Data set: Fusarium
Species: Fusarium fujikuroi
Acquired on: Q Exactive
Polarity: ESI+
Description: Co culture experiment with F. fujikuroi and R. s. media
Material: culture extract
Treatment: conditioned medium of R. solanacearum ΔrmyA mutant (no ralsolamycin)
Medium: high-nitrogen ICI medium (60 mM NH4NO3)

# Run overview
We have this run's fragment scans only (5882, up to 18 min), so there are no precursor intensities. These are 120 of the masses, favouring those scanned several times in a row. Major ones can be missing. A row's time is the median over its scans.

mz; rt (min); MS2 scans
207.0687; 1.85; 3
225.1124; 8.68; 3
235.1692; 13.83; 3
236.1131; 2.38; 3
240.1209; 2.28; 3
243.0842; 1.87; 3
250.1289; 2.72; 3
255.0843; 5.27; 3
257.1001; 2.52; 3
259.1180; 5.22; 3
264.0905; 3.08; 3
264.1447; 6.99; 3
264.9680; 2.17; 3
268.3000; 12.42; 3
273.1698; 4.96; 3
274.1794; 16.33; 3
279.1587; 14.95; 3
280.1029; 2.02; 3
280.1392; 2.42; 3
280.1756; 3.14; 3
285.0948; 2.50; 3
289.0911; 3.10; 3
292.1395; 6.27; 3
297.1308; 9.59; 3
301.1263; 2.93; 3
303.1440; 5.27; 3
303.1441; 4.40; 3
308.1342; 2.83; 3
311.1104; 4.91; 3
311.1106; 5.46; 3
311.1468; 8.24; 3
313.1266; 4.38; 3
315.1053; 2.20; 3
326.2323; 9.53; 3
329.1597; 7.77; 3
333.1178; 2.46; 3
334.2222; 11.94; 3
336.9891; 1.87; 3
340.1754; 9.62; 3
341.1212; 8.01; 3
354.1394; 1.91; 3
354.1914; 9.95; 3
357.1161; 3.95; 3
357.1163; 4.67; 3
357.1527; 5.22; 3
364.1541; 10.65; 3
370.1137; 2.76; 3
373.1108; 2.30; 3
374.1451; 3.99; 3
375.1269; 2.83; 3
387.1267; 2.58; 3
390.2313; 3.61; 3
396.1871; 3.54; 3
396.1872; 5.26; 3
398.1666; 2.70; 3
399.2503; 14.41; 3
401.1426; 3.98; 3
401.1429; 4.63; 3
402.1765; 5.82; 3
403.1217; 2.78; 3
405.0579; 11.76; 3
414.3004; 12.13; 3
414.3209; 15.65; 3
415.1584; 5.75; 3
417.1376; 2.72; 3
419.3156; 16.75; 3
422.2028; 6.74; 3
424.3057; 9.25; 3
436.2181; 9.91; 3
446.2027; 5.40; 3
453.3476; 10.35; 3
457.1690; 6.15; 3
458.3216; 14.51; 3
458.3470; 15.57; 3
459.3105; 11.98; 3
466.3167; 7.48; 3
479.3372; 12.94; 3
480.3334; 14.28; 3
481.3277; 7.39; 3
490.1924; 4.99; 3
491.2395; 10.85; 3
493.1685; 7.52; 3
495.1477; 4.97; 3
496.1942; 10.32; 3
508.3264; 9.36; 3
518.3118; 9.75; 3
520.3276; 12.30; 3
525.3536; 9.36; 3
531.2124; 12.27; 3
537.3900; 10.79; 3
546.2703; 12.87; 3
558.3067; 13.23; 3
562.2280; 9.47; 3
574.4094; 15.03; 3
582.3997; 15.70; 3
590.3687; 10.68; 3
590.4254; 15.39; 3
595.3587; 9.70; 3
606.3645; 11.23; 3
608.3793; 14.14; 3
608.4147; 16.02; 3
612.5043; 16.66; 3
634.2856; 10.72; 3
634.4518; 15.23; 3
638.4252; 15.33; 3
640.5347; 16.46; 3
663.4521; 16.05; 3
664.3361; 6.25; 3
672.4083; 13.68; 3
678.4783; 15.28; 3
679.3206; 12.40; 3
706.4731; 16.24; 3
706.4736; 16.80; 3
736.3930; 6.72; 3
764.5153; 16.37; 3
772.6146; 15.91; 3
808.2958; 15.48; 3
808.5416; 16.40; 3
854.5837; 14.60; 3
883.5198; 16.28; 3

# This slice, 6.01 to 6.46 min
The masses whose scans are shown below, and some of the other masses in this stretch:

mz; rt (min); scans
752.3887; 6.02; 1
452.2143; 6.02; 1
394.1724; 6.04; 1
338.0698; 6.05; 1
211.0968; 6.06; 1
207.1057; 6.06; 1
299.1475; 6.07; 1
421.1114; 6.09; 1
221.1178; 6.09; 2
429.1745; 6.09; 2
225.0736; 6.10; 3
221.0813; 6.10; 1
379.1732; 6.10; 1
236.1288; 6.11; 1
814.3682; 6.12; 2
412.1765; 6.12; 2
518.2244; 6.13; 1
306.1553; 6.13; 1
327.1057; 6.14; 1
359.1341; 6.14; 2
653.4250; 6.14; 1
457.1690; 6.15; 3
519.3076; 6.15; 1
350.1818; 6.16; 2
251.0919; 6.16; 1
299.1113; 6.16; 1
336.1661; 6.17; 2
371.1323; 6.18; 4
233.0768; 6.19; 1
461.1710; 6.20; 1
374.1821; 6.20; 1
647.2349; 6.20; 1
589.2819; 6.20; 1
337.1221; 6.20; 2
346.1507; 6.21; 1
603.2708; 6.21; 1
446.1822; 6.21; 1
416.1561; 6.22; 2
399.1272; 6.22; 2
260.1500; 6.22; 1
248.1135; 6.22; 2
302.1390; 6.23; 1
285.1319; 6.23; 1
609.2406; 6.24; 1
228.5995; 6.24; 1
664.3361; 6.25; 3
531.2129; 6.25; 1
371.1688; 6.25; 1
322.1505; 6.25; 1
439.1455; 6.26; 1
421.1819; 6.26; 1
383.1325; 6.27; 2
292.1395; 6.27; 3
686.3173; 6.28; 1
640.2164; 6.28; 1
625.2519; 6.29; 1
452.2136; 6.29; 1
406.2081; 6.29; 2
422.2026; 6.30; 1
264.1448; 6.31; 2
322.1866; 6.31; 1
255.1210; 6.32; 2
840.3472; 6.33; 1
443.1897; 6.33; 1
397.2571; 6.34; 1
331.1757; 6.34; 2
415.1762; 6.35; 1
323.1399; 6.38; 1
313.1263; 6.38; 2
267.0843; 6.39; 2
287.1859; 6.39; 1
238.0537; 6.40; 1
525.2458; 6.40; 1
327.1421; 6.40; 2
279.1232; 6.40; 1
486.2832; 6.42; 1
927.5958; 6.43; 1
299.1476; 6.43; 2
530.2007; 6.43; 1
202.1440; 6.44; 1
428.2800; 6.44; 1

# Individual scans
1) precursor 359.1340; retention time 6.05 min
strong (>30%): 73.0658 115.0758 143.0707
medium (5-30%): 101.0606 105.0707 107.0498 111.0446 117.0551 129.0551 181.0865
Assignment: Likely formula C16H22O9 ([M+H]+, ion C16H23O9+). Confidence 0.75.
Assigned peaks: 73.0658 C4H9O+; 101.0606 C5H9O2+; 105.0707 C8H9+; 107.0498 C7H7O+; 111.0446 C6H7O2+; 115.0758 C6H11O2+; 117.0551 C5H9O3+; 129.0551 C6H9O3+; 181.0865 C10H13O3+

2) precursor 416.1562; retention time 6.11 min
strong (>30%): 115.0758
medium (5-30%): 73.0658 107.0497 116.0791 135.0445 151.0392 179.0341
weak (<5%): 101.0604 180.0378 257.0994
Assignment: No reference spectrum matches. No formula scored well. Low-mass fragments fit 73.0658 C4H9O+.

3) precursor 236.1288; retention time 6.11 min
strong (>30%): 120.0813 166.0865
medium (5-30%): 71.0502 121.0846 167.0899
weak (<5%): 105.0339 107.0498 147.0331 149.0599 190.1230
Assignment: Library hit: Phe-C4:0; C13H17NO3; [M+H]+; C(Cc1ccccc1)(NC(=O)CCC)C(=O)O.
Assigned peaks: 71.0502 C4H7O+ from *C(=O)CCC; 120.0813 C8H10N+ phenylalanine immonium; 149.0599 C9H9O2+ from *C(Cc1ccccc1)C(=O)O; 166.0865 C9H12NO2+ from *NC(Cc1ccccc1)C(=O)O; 190.1230 C12H16NO+ loss of CH2O2

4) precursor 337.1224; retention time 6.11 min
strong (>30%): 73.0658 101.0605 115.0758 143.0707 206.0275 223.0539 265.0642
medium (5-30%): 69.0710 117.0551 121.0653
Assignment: Tentative composition C16H21N2O4S+. Confidence 0.56.
Assigned peaks: 69.0710 C5H9+; 73.0658 C4H9O+; 101.0605 C5H9O2+; 115.0758 C6H11O2+; 117.0551 C5H9O3+; 121.0653 C8H9O+; 206.0275 C10H8NO2S+; 223.0539 C10H11N2O2S+; 265.0642 C12H13N2O3S+ loss of C4H8O

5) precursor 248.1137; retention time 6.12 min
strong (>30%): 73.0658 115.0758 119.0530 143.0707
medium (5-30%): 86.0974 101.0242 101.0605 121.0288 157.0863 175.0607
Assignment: Tentative composition C10H18NO6+. Confidence 0.53.
Assigned peaks: 73.0658 C4H9O+; 86.0974 C5H12N+; 101.0242 C4H5O3+; 101.0605 C5H9O2+; 115.0758 C6H11O2+; 121.0288 C7H5O2+; 157.0863 C8H13O3+ loss of C2H5NO3; 175.0607 C7H11O5+ loss of C3H7NO

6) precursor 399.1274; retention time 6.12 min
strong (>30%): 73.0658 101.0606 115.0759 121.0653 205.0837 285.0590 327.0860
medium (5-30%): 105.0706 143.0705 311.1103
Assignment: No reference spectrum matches. Formula candidates: C16H24NaO10+, score 0.26; C12H24N4O9P+, score 0.20. Low-mass fragments fit 105.0706 C8H9+, 101.0606 C5H9O2+, 73.0658 C4H9O+.

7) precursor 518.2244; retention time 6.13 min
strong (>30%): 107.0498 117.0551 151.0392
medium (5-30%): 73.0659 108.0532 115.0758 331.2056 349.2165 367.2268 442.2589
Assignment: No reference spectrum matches. No formula scored well. Low-mass fragments fit 117.0551 C5H9O3+, 73.0659 C4H9O+.

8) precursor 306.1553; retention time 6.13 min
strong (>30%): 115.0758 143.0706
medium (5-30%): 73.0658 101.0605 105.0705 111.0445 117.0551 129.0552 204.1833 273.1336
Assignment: Tentative composition C13H24NO7+. Confidence 0.67.
Assigned peaks: 73.0658 C4H9O+; 101.0605 C5H9O2+; 105.0705 C8H9+; 111.0445 C6H7O2+; 115.0758 C6H11O2+; 117.0551 C5H9O3+; 129.0552 C6H9O3+

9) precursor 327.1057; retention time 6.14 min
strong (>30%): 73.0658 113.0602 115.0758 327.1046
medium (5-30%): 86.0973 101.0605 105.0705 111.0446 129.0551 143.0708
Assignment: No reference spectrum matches. No formula scored well. Low-mass fragments fit 105.0705 C8H9+, 101.0605 C5H9O2+, 86.0973 C5H12N+, 73.0658 C4H9O+.

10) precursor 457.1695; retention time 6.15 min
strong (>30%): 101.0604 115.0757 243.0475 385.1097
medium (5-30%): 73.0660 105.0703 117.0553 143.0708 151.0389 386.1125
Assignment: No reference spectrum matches. No formula scored well. Low-mass fragments fit 117.0553 C5H9O3+, 105.0703 C8H9+, 101.0604 C5H9O2+, 73.0660 C4H9O+.

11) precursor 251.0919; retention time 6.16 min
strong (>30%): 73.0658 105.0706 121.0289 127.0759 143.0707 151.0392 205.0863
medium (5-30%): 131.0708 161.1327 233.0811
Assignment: Likely formula C13H14O5 ([M+H]+, ion C13H15O5+). Confidence 0.86.
Assigned peaks: 73.0658 C4H9O+; 105.0706 C8H9+; 121.0289 C7H5O2+; 127.0759 C7H11O2+; 131.0708 C6H11O3+; 151.0392 C8H7O3+; 205.0863 C12H13O3+ loss of CH2O2; 233.0811 C13H13O4+ loss of H2O

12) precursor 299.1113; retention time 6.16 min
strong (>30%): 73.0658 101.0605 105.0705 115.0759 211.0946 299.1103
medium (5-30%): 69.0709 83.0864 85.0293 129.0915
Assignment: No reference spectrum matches. No formula scored well. Low-mass fragments fit 105.0705 C8H9+, 101.0605 C5H9O2+, 85.0293 C4H5O2+, 83.0864 C6H11+, 73.0658 C4H9O+, 69.0709 C5H9+.

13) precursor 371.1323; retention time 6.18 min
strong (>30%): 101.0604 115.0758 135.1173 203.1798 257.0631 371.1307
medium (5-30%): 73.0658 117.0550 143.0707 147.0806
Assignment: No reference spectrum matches. Formula candidates: C21H23O4S+, score 0.09. Low-mass fragments fit 135.1173 C10H15+, 117.0550 C5H9O3+, 101.0604 C5H9O2+, 73.0658 C4H9O+.

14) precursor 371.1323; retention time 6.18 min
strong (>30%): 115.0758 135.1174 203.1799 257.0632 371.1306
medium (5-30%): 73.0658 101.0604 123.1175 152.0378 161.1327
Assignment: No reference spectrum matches. Formula candidates: C15H24NaO9+, score 0.17. Low-mass fragments fit 161.1327 C12H17+, 135.1174 C10H15+, 123.1175 C9H15+, 101.0604 C5H9O2+, 73.0658 C4H9O+.

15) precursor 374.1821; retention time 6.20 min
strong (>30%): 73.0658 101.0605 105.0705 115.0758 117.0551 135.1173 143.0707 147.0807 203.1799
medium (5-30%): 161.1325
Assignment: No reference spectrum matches. Formula candidates: C17H28NO8+, score 0.34. Low-mass fragments fit 161.1325 C12H17+, 135.1173 C10H15+, 117.0551 C5H9O3+, 105.0705 C8H9+, 101.0605 C5H9O2+, 73.0658 C4H9O+.

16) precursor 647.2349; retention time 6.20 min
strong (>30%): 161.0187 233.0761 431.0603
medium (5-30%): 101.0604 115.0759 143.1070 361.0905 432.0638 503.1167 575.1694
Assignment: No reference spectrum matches. No formula scored well. Low-mass fragments fit 101.0604 C5H9O2+.

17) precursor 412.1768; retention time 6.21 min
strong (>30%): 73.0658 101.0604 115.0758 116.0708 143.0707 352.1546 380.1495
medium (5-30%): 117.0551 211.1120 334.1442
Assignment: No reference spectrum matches. Formula candidates: C23H26NO6+, score 0.40. Low-mass fragments fit 117.0551 C5H9O3+, 116.0708 C5H10NO2+, 101.0604 C5H9O2+, 73.0658 C4H9O+.

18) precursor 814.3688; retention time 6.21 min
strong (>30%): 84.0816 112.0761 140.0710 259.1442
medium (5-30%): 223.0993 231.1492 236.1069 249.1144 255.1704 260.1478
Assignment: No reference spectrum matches. No formula scored well. Low-mass fragments fit 84.0816 C5H10N+.

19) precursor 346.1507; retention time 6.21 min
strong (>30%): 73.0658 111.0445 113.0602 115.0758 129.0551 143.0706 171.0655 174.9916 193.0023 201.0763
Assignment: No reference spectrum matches. Formula candidates: C15H24NO8+, score 0.44. Low-mass fragments fit 73.0658 C4H9O+.

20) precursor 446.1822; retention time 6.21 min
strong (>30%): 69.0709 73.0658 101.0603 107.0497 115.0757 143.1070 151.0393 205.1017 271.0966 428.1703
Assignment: Tentative composition C23H28NO8+. Confidence 0.54.
Assigned peaks: 69.0709 C5H9+; 73.0658 C4H9O+; 101.0603 C5H9O2+; 107.0497 C7H7O+; 115.0757 C6H11O2+; 143.1070 C8H15O2+; 151.0393 C8H7O3+; 205.1017 C16H13+; 271.0966 C16H15O4+; 428.1703 C23H26NO7+ loss of H2O

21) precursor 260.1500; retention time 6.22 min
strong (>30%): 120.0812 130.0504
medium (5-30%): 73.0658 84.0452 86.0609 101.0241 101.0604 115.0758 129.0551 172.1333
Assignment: Likely formula C12H21NO5 ([M+H]+, ion C12H22NO5+). Confidence 0.96. Likely class: Carboxylic acids and derivatives.
Assigned peaks: 73.0658 C4H9O+; 84.0452 C4H6NO+; 86.0609 C4H8NO+; 101.0241 C4H5O3+; 101.0604 C5H9O2+; 115.0758 C6H11O2+; 120.0812 C8H10N+; 129.0551 C6H9O3+; 130.0504 C5H8NO3+; 172.1333 C9H18NO2+ loss of C3H4O3

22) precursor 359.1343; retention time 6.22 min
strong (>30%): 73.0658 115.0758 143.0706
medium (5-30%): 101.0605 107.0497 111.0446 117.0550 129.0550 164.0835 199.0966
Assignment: Likely formula C16H22O9 ([M+H]+, ion C16H23O9+). Confidence 0.73.
Assigned peaks: 73.0658 C4H9O+; 101.0605 C5H9O2+; 107.0497 C7H7O+; 111.0446 C6H7O2+; 115.0758 C6H11O2+; 117.0550 C5H9O3+; 129.0550 C6H9O3+; 164.0835 C10H12O2+•; 199.0966 C10H15O4+

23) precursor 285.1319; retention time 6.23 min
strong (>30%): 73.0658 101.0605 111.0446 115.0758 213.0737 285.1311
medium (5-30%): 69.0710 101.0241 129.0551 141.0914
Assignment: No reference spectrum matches. No formula scored well. Low-mass fragments fit 101.0605 C5H9O2+, 101.0241 C4H5O3+, 73.0658 C4H9O+, 69.0710 C5H9+.

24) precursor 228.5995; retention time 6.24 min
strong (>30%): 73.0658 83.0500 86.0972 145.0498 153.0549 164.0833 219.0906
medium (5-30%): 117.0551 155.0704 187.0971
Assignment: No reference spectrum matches. No formula scored well.

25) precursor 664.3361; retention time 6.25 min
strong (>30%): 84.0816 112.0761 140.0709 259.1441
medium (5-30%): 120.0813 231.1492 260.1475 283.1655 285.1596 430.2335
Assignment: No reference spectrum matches. No formula scored well. Low-mass fragments fit 120.0813 C8H10N+, 84.0816 C5H10N+.

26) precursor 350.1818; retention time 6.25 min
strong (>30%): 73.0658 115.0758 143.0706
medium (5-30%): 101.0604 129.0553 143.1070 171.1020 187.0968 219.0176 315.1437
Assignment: Tentative composition C15H28NO8+. A better scan would help confirm this. Confidence 0.63.
Assigned peaks: 73.0658 C4H9O+; 101.0604 C5H9O2+; 115.0758 C6H11O2+; 129.0553 C6H9O3+; 143.1070 C8H15O2+; 171.1020 C9H15O3+; 187.0968 C9H15O4+; 315.1437 C15H23O7+ loss of H2O + NH3

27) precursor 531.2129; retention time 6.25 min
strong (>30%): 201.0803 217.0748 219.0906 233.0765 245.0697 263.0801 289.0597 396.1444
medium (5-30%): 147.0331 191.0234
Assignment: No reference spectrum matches. No formula scored well.

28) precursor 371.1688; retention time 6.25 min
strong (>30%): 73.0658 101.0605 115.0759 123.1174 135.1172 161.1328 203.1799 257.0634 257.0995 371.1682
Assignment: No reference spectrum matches. Formula candidates: C22H27O3S+, score 0.12; C16H28NaO8+, score 0.12. Low-mass fragments fit 161.1328 C12H17+, 135.1172 C10H15+, 123.1174 C9H15+, 101.0605 C5H9O2+, 73.0658 C4H9O+.

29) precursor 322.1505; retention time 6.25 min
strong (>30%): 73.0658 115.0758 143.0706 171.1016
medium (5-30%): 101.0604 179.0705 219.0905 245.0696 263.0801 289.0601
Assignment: Tentative composition C13H24NO8+. A better scan would help confirm this. Confidence 0.67.
Assigned peaks: 73.0658 C4H9O+; 101.0604 C5H9O2+; 115.0758 C6H11O2+; 171.1016 C9H15O3+; 179.0705 C10H11O3+; 219.0905 C12H13NO3+•

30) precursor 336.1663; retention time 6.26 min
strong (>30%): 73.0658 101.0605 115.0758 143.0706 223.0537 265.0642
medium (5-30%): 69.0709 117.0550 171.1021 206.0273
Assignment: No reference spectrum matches. Formula candidates: C14H26NO8+, score 0.24. Low-mass fragments fit 117.0550 C5H9O3+, 101.0605 C5H9O2+, 73.0658 C4H9O+, 69.0709 C5H9+.

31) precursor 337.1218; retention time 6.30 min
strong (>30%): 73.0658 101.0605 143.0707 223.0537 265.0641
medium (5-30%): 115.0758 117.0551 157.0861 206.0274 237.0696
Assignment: Tentative composition C16H21N2O4S+. Confidence 0.56.
Assigned peaks: 73.0658 C4H9O+; 101.0605 C5H9O2+; 115.0758 C6H11O2+; 117.0551 C5H9O3+; 157.0861 C8H13O3+; 206.0274 C10H8NO2S+; 223.0537 C10H11N2O2S+; 237.0696 C11H13N2O2S+; 265.0641 C12H13N2O3S+ loss of C4H8O

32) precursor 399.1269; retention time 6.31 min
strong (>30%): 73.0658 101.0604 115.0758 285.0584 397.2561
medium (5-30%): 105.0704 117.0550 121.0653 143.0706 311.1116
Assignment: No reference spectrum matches. No formula scored well. Low-mass fragments fit 117.0550 C5H9O3+, 105.0704 C8H9+, 101.0604 C5H9O2+, 73.0658 C4H9O+.

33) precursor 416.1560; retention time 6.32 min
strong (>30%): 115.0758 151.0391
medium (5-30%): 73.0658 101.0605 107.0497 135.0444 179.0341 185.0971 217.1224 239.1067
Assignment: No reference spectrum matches. Formula candidates: C18H26NO10+, score 0.62. Top candidate: [M+NH4]+ of C18H22O10. Assuming C18H26NO10+: peaks explained: 239.1067 C16H15O2+, 217.1224 C14H17O2+, 185.0971 C13H13O+, 179.0341 C9H7O4+, 151.0391 C8H7O3+, 135.0444 C8H7O2+, 115.0758 C6H11O2+, 107.0497 C7H7O+, 101.0605 C5H9O2+, 73.0658 C4H9O+.

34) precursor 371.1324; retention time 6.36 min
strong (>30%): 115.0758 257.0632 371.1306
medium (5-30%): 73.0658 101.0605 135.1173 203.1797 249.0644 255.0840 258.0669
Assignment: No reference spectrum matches. Formula candidates: C15H24NaO9+, score 0.17. Low-mass fragments fit 135.1173 C10H15+, 101.0605 C5H9O2+, 73.0658 C4H9O+.

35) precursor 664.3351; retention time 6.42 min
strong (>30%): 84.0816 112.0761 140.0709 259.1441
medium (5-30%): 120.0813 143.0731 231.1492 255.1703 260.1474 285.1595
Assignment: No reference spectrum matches. No formula scored well. Low-mass fragments fit 120.0813 C8H10N+, 84.0816 C5H10N+.

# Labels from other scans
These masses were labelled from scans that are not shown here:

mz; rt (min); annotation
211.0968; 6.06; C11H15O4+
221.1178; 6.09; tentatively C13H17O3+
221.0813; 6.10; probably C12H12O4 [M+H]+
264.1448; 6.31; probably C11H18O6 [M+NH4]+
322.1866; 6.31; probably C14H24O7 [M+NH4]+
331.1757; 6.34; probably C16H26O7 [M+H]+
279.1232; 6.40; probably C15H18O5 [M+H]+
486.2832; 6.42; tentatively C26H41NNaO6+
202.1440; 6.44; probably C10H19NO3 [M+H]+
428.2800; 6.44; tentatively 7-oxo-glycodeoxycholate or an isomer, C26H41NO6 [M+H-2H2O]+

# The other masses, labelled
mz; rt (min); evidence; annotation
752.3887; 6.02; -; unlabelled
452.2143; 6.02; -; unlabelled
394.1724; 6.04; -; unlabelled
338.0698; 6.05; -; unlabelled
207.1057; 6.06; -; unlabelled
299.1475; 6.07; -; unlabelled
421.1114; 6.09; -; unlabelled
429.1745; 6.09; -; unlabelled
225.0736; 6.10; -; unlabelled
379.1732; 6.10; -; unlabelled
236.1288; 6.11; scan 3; putatively Phe-C4:0, C13H17NO3 [M+H]+
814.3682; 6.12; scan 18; unlabelled
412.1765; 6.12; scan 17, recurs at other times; unlabelled (perhaps background, or a peak's tail)
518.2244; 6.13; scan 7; unlabelled
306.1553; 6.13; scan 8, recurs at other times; tentatively C13H24NO7+ (perhaps background, or a peak's tail)
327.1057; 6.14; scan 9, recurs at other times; unlabelled (perhaps background, or a peak's tail)
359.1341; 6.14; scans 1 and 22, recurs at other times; probably C16H22O9 [M+H]+ (perhaps background, or a peak's tail)
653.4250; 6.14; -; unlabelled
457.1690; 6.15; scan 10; unlabelled
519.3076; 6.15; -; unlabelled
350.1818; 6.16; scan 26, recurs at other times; tentatively C15H28NO8+ (perhaps background, or a peak's tail)
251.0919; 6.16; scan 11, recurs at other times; probably C13H14O5 [M+H]+ (perhaps background, or a peak's tail)
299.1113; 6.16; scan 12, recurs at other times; unlabelled (perhaps background, or a peak's tail)
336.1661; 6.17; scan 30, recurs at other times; unlabelled (perhaps background, or a peak's tail)
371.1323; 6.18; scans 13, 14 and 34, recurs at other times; unlabelled (perhaps background, or a peak's tail)
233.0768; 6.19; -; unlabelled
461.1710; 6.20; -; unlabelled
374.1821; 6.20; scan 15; unlabelled
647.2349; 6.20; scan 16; unlabelled
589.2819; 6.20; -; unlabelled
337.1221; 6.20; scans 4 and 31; tentatively C16H21N2O4S+
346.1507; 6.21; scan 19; unlabelled
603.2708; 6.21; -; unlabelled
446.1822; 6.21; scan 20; tentatively C23H28NO8+
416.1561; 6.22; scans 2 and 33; unlabelled
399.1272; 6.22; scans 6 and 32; unlabelled
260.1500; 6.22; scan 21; probably C12H21NO5 [M+H]+
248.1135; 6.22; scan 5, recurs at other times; tentatively C10H18NO6+ (perhaps background, or a peak's tail)
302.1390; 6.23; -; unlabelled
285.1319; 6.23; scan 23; unlabelled
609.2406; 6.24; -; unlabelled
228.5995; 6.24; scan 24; unlabelled
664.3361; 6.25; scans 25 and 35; unlabelled
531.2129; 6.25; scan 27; unlabelled
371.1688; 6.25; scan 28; unlabelled
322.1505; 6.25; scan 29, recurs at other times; tentatively C13H24NO8+ (perhaps background, or a peak's tail)
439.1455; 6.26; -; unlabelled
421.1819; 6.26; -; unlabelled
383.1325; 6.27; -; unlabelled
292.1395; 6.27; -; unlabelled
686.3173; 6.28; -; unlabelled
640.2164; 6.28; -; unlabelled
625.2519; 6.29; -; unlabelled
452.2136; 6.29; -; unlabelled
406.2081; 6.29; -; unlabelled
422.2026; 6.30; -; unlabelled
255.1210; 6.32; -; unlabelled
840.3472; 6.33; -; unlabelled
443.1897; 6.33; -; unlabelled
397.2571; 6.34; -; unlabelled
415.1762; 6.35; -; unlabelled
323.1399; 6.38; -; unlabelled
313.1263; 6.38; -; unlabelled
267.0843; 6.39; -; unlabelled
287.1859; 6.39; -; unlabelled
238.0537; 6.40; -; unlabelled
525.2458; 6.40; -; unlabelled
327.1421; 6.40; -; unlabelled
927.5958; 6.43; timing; probably [2M+H]+ of the molecule that gives 428.2800 (tentatively 7-oxo-glycodeoxycholate or an isomer)
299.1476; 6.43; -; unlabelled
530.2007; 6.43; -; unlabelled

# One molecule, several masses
- At 6.44 min, 2 masses probably come from one molecule, tentatively 7-oxo-glycodeoxycholate or an isomer (C26H41NO6): 428.2800 [M+H-2H2O]+ and 927.5958 [2M+H]+.